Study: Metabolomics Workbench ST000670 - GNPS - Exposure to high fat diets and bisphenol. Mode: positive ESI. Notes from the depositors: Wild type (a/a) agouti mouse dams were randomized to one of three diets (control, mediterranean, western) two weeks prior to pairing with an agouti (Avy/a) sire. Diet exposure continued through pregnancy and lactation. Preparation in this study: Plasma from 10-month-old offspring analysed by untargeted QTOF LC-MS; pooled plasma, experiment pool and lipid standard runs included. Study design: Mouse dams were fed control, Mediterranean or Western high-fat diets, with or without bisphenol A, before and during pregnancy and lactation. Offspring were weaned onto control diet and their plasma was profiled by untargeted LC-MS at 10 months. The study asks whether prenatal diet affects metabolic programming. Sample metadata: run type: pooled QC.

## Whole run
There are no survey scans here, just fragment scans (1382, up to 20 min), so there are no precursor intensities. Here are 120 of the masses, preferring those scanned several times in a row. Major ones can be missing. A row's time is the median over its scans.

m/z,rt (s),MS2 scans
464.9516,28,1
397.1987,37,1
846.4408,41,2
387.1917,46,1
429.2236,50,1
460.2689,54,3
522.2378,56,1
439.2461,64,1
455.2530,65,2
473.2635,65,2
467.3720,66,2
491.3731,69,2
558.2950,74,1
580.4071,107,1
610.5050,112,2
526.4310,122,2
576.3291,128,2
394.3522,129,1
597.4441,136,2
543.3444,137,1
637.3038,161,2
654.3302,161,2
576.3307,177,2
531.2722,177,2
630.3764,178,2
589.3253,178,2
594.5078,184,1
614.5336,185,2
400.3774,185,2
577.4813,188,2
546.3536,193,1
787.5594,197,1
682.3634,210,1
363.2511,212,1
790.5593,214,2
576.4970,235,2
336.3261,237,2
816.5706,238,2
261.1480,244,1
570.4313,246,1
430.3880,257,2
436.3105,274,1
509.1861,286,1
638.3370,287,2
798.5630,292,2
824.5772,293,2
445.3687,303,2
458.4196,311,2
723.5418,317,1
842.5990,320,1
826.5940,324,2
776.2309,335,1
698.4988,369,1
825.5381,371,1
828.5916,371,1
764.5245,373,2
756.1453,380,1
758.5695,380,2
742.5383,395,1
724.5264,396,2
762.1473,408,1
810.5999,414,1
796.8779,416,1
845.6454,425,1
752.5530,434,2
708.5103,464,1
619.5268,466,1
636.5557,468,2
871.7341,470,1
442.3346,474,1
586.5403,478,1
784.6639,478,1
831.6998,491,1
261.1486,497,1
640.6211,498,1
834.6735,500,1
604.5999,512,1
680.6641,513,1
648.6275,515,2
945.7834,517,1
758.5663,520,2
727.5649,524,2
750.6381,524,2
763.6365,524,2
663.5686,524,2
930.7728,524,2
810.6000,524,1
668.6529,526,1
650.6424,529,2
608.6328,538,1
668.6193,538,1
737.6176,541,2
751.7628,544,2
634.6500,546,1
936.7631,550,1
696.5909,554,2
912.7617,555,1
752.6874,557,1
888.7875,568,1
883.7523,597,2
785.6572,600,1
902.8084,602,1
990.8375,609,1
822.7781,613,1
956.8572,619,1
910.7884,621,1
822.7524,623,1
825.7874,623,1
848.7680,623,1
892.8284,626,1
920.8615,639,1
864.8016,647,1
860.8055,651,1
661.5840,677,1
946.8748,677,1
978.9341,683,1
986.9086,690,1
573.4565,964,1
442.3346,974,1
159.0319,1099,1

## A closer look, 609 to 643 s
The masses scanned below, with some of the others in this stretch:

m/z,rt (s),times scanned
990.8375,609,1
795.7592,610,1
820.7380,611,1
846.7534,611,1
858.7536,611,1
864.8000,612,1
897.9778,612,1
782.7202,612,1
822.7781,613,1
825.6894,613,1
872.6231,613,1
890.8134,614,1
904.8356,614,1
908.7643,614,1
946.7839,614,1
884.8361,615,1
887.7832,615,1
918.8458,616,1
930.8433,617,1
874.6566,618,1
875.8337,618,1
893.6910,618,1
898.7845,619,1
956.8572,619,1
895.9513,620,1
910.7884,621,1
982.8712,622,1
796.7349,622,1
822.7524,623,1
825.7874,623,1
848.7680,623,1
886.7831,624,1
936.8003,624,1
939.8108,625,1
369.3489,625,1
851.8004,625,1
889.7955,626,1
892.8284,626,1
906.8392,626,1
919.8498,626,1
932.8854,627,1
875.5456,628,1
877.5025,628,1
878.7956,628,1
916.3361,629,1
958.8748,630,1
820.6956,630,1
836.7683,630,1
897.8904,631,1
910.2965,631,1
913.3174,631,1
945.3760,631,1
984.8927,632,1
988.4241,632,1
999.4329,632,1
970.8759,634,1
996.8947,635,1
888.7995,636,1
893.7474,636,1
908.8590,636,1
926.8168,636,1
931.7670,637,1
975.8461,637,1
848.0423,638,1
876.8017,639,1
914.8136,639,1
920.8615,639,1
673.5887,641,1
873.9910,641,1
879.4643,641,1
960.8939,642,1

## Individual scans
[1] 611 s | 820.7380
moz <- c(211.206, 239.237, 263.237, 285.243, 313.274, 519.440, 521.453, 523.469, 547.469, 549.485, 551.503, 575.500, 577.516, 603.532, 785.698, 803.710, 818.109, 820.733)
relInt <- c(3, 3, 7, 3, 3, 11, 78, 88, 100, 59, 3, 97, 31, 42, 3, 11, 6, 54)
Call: triacylglycerol; TG 48:2; C51H94O6; [M+NH4]+.
Peak formulas, by exact mass: 263.237 C18H31O+; 519.440 C33H59O4+; 521.453 C33H61O4+; 523.469 C33H63O4+; 547.469 C35H63O4+; 549.485 C35H65O4+; 575.500 C37H67O4+; 577.516 C37H69O4+; 603.532 C39H71O4+; 803.710 C51H95O6+ (loss of NH3); 820.733 precursor

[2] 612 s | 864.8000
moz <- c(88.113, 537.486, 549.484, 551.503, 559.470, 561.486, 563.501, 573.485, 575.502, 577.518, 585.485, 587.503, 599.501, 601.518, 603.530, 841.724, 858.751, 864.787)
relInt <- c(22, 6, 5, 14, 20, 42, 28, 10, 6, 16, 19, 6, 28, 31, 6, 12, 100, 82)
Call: Best ion formula, uncertain: C54H106NO6+. The call may need more than this one scan. Some main peaks are unassigned, so the spectrum may be mixed.

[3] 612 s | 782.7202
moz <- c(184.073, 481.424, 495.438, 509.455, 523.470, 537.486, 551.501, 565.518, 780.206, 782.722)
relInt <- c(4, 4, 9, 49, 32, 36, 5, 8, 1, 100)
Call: triacylglycerol; TG 45:0; C48H92O6; [M+NH4]+.
Peak formulas, by exact mass: 481.424 C30H57O4+; 495.438 C31H59O4+; 509.455 C32H61O4+; 523.470 C33H63O4+; 537.486 C34H65O4+; 551.501 C35H67O4+; 565.518 C36H69O4+; 782.722 precursor

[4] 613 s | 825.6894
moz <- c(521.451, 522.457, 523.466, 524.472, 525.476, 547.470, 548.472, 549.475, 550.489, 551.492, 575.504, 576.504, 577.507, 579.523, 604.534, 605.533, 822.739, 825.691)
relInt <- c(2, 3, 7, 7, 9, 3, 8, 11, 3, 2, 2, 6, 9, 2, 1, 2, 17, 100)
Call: Elutes with scan 1, and the two masses fit one molecule, C51H94O6, as [M+NH4]+ there and [M+Na]+ here. So this ion is probably C51H94NaO6+.

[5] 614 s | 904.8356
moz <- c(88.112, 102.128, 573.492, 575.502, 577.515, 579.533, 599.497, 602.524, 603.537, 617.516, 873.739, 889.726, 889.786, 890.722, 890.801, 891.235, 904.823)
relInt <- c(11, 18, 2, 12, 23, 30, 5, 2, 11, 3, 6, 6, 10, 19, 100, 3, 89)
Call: Small ions: 102.128 C6H16N+, 88.112 C5H14N+. Formula: undetermined. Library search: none.

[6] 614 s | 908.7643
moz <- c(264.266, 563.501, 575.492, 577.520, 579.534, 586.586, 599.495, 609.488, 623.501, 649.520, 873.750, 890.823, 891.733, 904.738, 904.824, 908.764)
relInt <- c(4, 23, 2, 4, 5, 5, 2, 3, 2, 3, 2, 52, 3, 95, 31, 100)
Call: triacylglycerol; TG 55:7; C58H98O6; [M+NH4]+. Only the total of carbons and double bonds is known.
Peak formulas, by exact mass: 563.501 C36H67O4+; 579.534 C37H71O4+; 908.764 precursor

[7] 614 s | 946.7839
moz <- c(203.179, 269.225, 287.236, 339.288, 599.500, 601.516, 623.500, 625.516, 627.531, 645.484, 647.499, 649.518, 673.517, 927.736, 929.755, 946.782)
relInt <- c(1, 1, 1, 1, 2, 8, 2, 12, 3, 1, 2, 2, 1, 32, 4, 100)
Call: [M+NH4]+ of TG 58:9, C61H100O6 (rule-based lipid annotation).
Peak formulas, by exact mass: 339.288 C21H39O3+; 599.500 C39H67O4+; 601.516 C39H69O4+; 623.500 C41H67O4+; 625.516 C41H69O4+; 627.531 C41H71O4+; 645.484 C43H65O4+; 649.518 C43H69O4+; 929.755 C61H101O6+ (loss of NH3); 946.782 precursor

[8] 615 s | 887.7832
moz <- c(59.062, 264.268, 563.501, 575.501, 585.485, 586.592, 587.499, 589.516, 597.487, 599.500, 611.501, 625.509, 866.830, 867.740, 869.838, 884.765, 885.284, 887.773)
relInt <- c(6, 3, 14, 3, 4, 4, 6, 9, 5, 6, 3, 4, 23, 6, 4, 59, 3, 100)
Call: Best ion formula, uncertain: C56H104NO6+. The selected precursor is its M+1 isotope peak.

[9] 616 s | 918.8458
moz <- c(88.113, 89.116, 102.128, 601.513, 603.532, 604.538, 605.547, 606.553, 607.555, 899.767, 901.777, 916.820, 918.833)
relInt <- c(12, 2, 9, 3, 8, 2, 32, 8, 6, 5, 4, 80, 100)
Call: Composition C58H112NO6+; not identified further.

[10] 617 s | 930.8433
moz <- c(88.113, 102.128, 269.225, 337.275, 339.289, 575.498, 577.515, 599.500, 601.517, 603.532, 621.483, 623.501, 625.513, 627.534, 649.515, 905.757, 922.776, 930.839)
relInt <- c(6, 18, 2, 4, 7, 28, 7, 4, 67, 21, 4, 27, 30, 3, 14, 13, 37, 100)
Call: Small ions: 102.128 C6H16N+, 88.113 C5H14N+. Formula: undetermined. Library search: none.

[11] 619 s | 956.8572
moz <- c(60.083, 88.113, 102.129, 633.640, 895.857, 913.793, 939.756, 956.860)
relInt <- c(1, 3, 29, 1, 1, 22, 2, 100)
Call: Best ion formula, uncertain: C61H114NO6+. A better scan would help confirm this.

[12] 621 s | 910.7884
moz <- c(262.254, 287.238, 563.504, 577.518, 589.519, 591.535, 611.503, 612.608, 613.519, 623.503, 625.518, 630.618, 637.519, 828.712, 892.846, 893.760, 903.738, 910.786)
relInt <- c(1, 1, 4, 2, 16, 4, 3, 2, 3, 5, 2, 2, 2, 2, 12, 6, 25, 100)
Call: Composition C58H104NO6+; not identified further.
Peak formulas, by exact mass: 262.254 C18H32N+; 287.238 C20H31O+; 563.504 C36H67O4+; 577.518 C37H69O4+; 589.519 C38H69O4+; 591.535 C38H71O4+; 611.503 C40H67O4+; 612.608 C42H78NO+; 613.519 C40H69O4+; 623.503 C41H67O4+; 625.518 C41H69O4+; 630.618 C42H80NO2+; 637.519 C42H69O4+; 828.712 C52H94NO6+ (loss of C6H10); 893.760 C58H101O6+ (loss of NH3); 910.786 precursor

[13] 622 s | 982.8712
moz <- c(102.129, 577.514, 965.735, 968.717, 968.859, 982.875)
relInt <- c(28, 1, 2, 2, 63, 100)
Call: Best ion formula, uncertain: C63H116NO6+. A better scan would help confirm this.
Peak formulas, by exact mass: 968.859 C62H114NO6+ (loss of CH2); 982.875 precursor

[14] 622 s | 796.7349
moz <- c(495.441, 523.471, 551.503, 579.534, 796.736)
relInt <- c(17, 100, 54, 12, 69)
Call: Level 3: TG 46:0 | C49H94O6 | [M+NH4]+.
Peak formulas, by exact mass: 495.441 C31H59O4+; 523.471 C33H63O4+; 551.503 C35H67O4+; 579.534 C37H71O4+; 796.736 precursor

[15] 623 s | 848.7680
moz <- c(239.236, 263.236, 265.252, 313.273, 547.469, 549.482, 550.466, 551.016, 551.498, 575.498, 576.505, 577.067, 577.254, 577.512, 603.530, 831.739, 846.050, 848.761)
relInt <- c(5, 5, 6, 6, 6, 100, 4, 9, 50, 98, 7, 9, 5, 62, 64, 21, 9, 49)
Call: Composition C53H102NO6+; not identified further. A better scan would help confirm this.

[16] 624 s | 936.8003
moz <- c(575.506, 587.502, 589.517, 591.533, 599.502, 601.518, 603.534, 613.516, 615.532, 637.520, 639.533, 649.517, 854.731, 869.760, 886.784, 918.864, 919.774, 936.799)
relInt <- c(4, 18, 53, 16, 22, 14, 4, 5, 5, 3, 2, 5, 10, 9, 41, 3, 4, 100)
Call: Composition C60H106NO6+; not identified further.
Peak formulas, by exact mass: 587.502 C38H67O4+; 589.517 C38H69O4+; 591.533 C38H71O4+; 599.502 C39H67O4+; 601.518 C39H69O4+; 603.534 C39H71O4+; 613.516 C40H69O4+; 615.532 C40H71O4+; 637.520 C42H69O4+; 639.533 C42H71O4+; 649.517 C43H69O4+; 854.731 C55H98O6+•; 869.760 C56H101O6+ (loss of C4H5N); 886.784 C56H104NO6+ (loss of C4H2); 919.774 C60H103O6+ (loss of NH3); 936.799 precursor

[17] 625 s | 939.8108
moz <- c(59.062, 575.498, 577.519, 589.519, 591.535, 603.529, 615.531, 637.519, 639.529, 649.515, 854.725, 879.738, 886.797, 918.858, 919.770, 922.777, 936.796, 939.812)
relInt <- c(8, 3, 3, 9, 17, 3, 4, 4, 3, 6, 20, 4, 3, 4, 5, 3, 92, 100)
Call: Best ion formula, uncertain: C59H107N2O6+. Another ion of the same compound would help confirm this.

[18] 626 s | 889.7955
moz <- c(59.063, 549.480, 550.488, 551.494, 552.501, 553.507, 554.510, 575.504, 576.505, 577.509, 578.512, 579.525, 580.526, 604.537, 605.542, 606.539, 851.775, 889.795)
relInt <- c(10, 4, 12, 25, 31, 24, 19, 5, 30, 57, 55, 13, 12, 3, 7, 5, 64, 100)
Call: Composition C55H105N2O6+; not identified further. Another ion of the same compound would help confirm this.
Peak formulas, by exact mass: 549.480 C30H65N2O6+; 552.501 C34H66NO4+; 575.504 C37H67O4+; 577.509 C36H67NO4+•; 578.512 C36H68NO4+; 580.526 C36H70NO4+; 889.795 precursor

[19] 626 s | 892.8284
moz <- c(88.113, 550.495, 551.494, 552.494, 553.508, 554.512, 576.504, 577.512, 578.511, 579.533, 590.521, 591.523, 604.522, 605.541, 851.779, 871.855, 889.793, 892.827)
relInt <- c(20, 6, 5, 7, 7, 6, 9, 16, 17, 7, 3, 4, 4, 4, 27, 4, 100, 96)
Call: Best ion formula, uncertain: C56H110NO6+. A better scan would help confirm this. Some main peaks are unassigned, so the spectrum may be mixed.

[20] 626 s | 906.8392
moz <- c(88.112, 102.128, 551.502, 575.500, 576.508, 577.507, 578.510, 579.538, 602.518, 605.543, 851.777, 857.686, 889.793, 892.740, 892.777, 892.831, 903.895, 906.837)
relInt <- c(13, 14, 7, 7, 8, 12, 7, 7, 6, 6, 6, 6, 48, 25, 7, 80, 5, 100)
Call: Small ions: 102.128 C6H16N+, 88.112 C5H14N+. Formula: undetermined. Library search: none.

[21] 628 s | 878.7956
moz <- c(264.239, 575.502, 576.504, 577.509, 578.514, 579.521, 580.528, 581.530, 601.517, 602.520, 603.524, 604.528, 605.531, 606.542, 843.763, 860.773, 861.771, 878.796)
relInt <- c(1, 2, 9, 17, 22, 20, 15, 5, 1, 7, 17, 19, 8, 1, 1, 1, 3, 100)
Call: Mass differences fit NH3 to 861.771. Formula: undetermined. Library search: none. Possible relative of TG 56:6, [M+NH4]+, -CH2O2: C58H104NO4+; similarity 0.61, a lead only.

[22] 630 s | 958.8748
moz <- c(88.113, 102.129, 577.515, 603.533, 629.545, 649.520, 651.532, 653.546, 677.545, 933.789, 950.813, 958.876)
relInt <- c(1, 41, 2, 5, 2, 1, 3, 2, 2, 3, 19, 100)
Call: Best ion formula, uncertain: C61H116NO6+. A better scan would help confirm this.

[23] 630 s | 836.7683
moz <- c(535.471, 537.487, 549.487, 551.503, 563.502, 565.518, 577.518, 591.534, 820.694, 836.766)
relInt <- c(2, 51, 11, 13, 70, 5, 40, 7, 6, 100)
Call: triacylglycerol; TG 49:1; C52H98O6; [M+NH4]+. Sum composition; the individual chains are not resolved.
Peak formulas, by exact mass: 537.487 C34H65O4+; 549.487 C35H65O4+; 551.503 C35H67O4+; 563.502 C36H67O4+; 565.518 C36H69O4+; 577.518 C37H69O4+; 591.534 C38H71O4+; 836.766 precursor

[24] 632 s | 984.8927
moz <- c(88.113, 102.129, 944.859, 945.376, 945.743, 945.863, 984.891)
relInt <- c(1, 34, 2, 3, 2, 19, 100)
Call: Best ion formula, uncertain: C63H118NO6+.

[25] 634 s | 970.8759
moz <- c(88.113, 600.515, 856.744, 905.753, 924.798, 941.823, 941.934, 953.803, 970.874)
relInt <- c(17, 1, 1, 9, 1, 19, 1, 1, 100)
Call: Best ion formula, uncertain: C62H116NO6+.

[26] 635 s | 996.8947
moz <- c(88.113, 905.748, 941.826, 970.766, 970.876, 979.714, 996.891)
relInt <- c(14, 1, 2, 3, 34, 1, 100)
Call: Best ion formula, uncertain: C64H118NO6+.
Peak formulas, by exact mass: 970.876 C62H116NO6+ (loss of C2H2); 996.891 precursor

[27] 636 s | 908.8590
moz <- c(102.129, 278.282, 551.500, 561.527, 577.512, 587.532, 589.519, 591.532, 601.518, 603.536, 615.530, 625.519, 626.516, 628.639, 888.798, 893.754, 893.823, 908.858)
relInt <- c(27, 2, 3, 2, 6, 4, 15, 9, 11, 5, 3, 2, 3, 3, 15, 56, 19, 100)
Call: Best ion formula, uncertain: C57H114NO6+.

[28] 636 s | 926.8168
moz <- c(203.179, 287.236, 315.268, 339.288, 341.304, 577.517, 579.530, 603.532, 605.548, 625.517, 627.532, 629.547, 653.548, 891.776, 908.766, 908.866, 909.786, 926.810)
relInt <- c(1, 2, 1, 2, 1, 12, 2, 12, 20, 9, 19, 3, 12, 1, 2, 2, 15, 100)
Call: Level 3: TG 56:5 | C59H104O6 | [M+NH4]+.
Peak formulas, by exact mass: 203.179 C15H23+; 287.236 C20H31O+; 315.268 C22H35O+; 339.288 C21H39O3+; 341.304 C21H41O3+; 577.517 C37H69O4+; 603.532 C39H71O4+; 605.548 C39H73O4+; 625.517 C41H69O4+; 627.532 C41H71O4+; 629.547 C41H73O4+; 653.548 C43H73O4+; 891.776 C59H103O5+ (loss of H2O + NH3); 909.786 C59H105O6+ (loss of NH3); 926.810 precursor

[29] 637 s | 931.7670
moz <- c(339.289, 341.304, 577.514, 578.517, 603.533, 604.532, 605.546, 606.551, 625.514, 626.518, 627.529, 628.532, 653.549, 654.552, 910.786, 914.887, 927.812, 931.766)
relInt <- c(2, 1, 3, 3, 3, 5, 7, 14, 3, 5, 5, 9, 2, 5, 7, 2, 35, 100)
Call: Appears at about the same time as scan 28, and together they fit one molecule, C59H104O6, as [M+NH4]+ there and [M+Na]+ here. So this ion is probably C59H104NaO6+.

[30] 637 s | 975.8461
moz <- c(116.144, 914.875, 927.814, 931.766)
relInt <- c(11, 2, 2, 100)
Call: Best ion formula, uncertain: C56H116N2O8P+. Some main peaks are unassigned, so the spectrum may be mixed.

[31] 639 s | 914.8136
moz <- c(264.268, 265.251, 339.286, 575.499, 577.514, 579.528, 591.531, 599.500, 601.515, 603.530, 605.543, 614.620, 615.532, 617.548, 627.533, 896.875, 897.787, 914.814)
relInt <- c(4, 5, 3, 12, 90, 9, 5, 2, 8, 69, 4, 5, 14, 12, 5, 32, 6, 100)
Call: Level 3: TG 55:4 | C58H104O6 | [M+NH4]+. Sum composition; the individual chains are not resolved.
Peak formulas, by exact mass: 264.268 C18H34N+; 591.531 C38H71O4+; 601.515 C39H69O4+; 614.620 C42H80NO+; 615.532 C40H71O4+; 617.548 C40H73O4+; 627.533 C41H71O4+; 897.787 C58H105O6+ (loss of NH3); 914.814 precursor

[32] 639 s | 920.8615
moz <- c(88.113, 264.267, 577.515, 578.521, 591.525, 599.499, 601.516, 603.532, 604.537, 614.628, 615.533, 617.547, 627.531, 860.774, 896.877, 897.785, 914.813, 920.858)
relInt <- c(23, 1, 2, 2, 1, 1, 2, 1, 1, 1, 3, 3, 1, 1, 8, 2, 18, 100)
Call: Best ion formula, uncertain: C58H114NO6+.

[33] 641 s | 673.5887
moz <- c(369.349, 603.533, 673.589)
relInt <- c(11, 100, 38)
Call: Best ion formula, uncertain: C47H77O2+. A better scan would help confirm this. Some main peaks are unassigned, so the spectrum may be mixed.

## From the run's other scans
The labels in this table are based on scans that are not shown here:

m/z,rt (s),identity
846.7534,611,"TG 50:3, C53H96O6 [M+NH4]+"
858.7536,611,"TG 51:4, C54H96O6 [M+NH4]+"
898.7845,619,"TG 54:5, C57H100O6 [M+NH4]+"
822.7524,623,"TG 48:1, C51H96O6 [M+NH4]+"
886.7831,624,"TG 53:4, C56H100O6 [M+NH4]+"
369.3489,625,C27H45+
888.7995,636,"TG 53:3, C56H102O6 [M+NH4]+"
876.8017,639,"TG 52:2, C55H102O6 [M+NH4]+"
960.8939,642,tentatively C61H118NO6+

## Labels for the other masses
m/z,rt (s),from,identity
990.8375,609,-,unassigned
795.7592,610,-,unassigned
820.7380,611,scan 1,"TG 48:2, C51H94O6 [M+NH4]+"
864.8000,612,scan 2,tentatively C54H106NO6+ (the spectrum may be mixed)
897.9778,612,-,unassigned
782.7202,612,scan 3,"TG 45:0, C48H92O6 [M+NH4]+"
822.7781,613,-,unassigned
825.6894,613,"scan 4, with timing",probably [M+Na]+ of the molecule that gives 820.7380 (TG 48:2)
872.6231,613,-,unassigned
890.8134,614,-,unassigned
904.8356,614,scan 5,unassigned
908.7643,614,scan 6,"TG 55:7, C58H98O6 [M+NH4]+"
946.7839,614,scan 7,"TG 58:9, C61H100O6 [M+NH4]+"
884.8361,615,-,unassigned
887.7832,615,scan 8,perhaps an isotope peak of C56H104NO6+
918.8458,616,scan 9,probably C58H112NO6+
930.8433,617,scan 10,unassigned
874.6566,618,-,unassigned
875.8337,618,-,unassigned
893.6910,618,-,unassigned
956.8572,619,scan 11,tentatively C61H114NO6+
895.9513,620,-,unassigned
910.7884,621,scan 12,C58H104NO6+
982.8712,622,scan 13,tentatively C63H116NO6+
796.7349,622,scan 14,"TG 46:0, C49H94O6 [M+NH4]+"
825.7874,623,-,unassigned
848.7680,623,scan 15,probably C53H102NO6+
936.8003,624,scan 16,C60H106NO6+
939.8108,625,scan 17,tentatively C59H107N2O6+
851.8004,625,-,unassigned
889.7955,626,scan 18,probably C55H105N2O6+
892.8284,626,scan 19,tentatively C56H110NO6+ (the spectrum may be mixed)
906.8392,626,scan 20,unassigned
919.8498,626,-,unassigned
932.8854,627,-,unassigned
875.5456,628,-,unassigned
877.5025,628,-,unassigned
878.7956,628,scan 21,unassigned
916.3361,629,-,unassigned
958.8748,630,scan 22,tentatively C61H116NO6+
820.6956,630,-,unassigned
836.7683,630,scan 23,"TG 49:1, C52H98O6 [M+NH4]+"
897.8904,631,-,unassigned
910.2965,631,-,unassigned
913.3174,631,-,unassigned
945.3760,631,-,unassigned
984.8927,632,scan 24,tentatively C63H118NO6+
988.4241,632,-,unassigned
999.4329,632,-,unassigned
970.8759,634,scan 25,tentatively C62H116NO6+
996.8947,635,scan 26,tentatively C64H118NO6+
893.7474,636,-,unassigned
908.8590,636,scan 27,tentatively C57H114NO6+
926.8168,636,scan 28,"TG 56:5, C59H104O6 [M+NH4]+"
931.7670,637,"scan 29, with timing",probably [M+Na]+ of the molecule that gives 926.8168 (TG 56:5)
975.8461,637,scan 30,tentatively C56H116N2O8P+ (the spectrum may be mixed)
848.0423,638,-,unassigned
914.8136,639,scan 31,"TG 55:4, C58H104O6 [M+NH4]+"
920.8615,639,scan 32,tentatively C58H114NO6+
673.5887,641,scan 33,tentatively C47H77O2+ (the spectrum may be mixed)
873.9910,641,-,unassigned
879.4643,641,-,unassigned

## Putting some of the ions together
- At 611 s, 2 masses probably come from one molecule, TG 48:2 (C51H94O6): 820.7380 [M+NH4]+ and 825.6894 [M+Na]+.
- At 636 s, 2 masses probably come from one molecule, TG 56:5 (C59H104O6): 926.8168 [M+NH4]+ and 931.7670 [M+Na]+.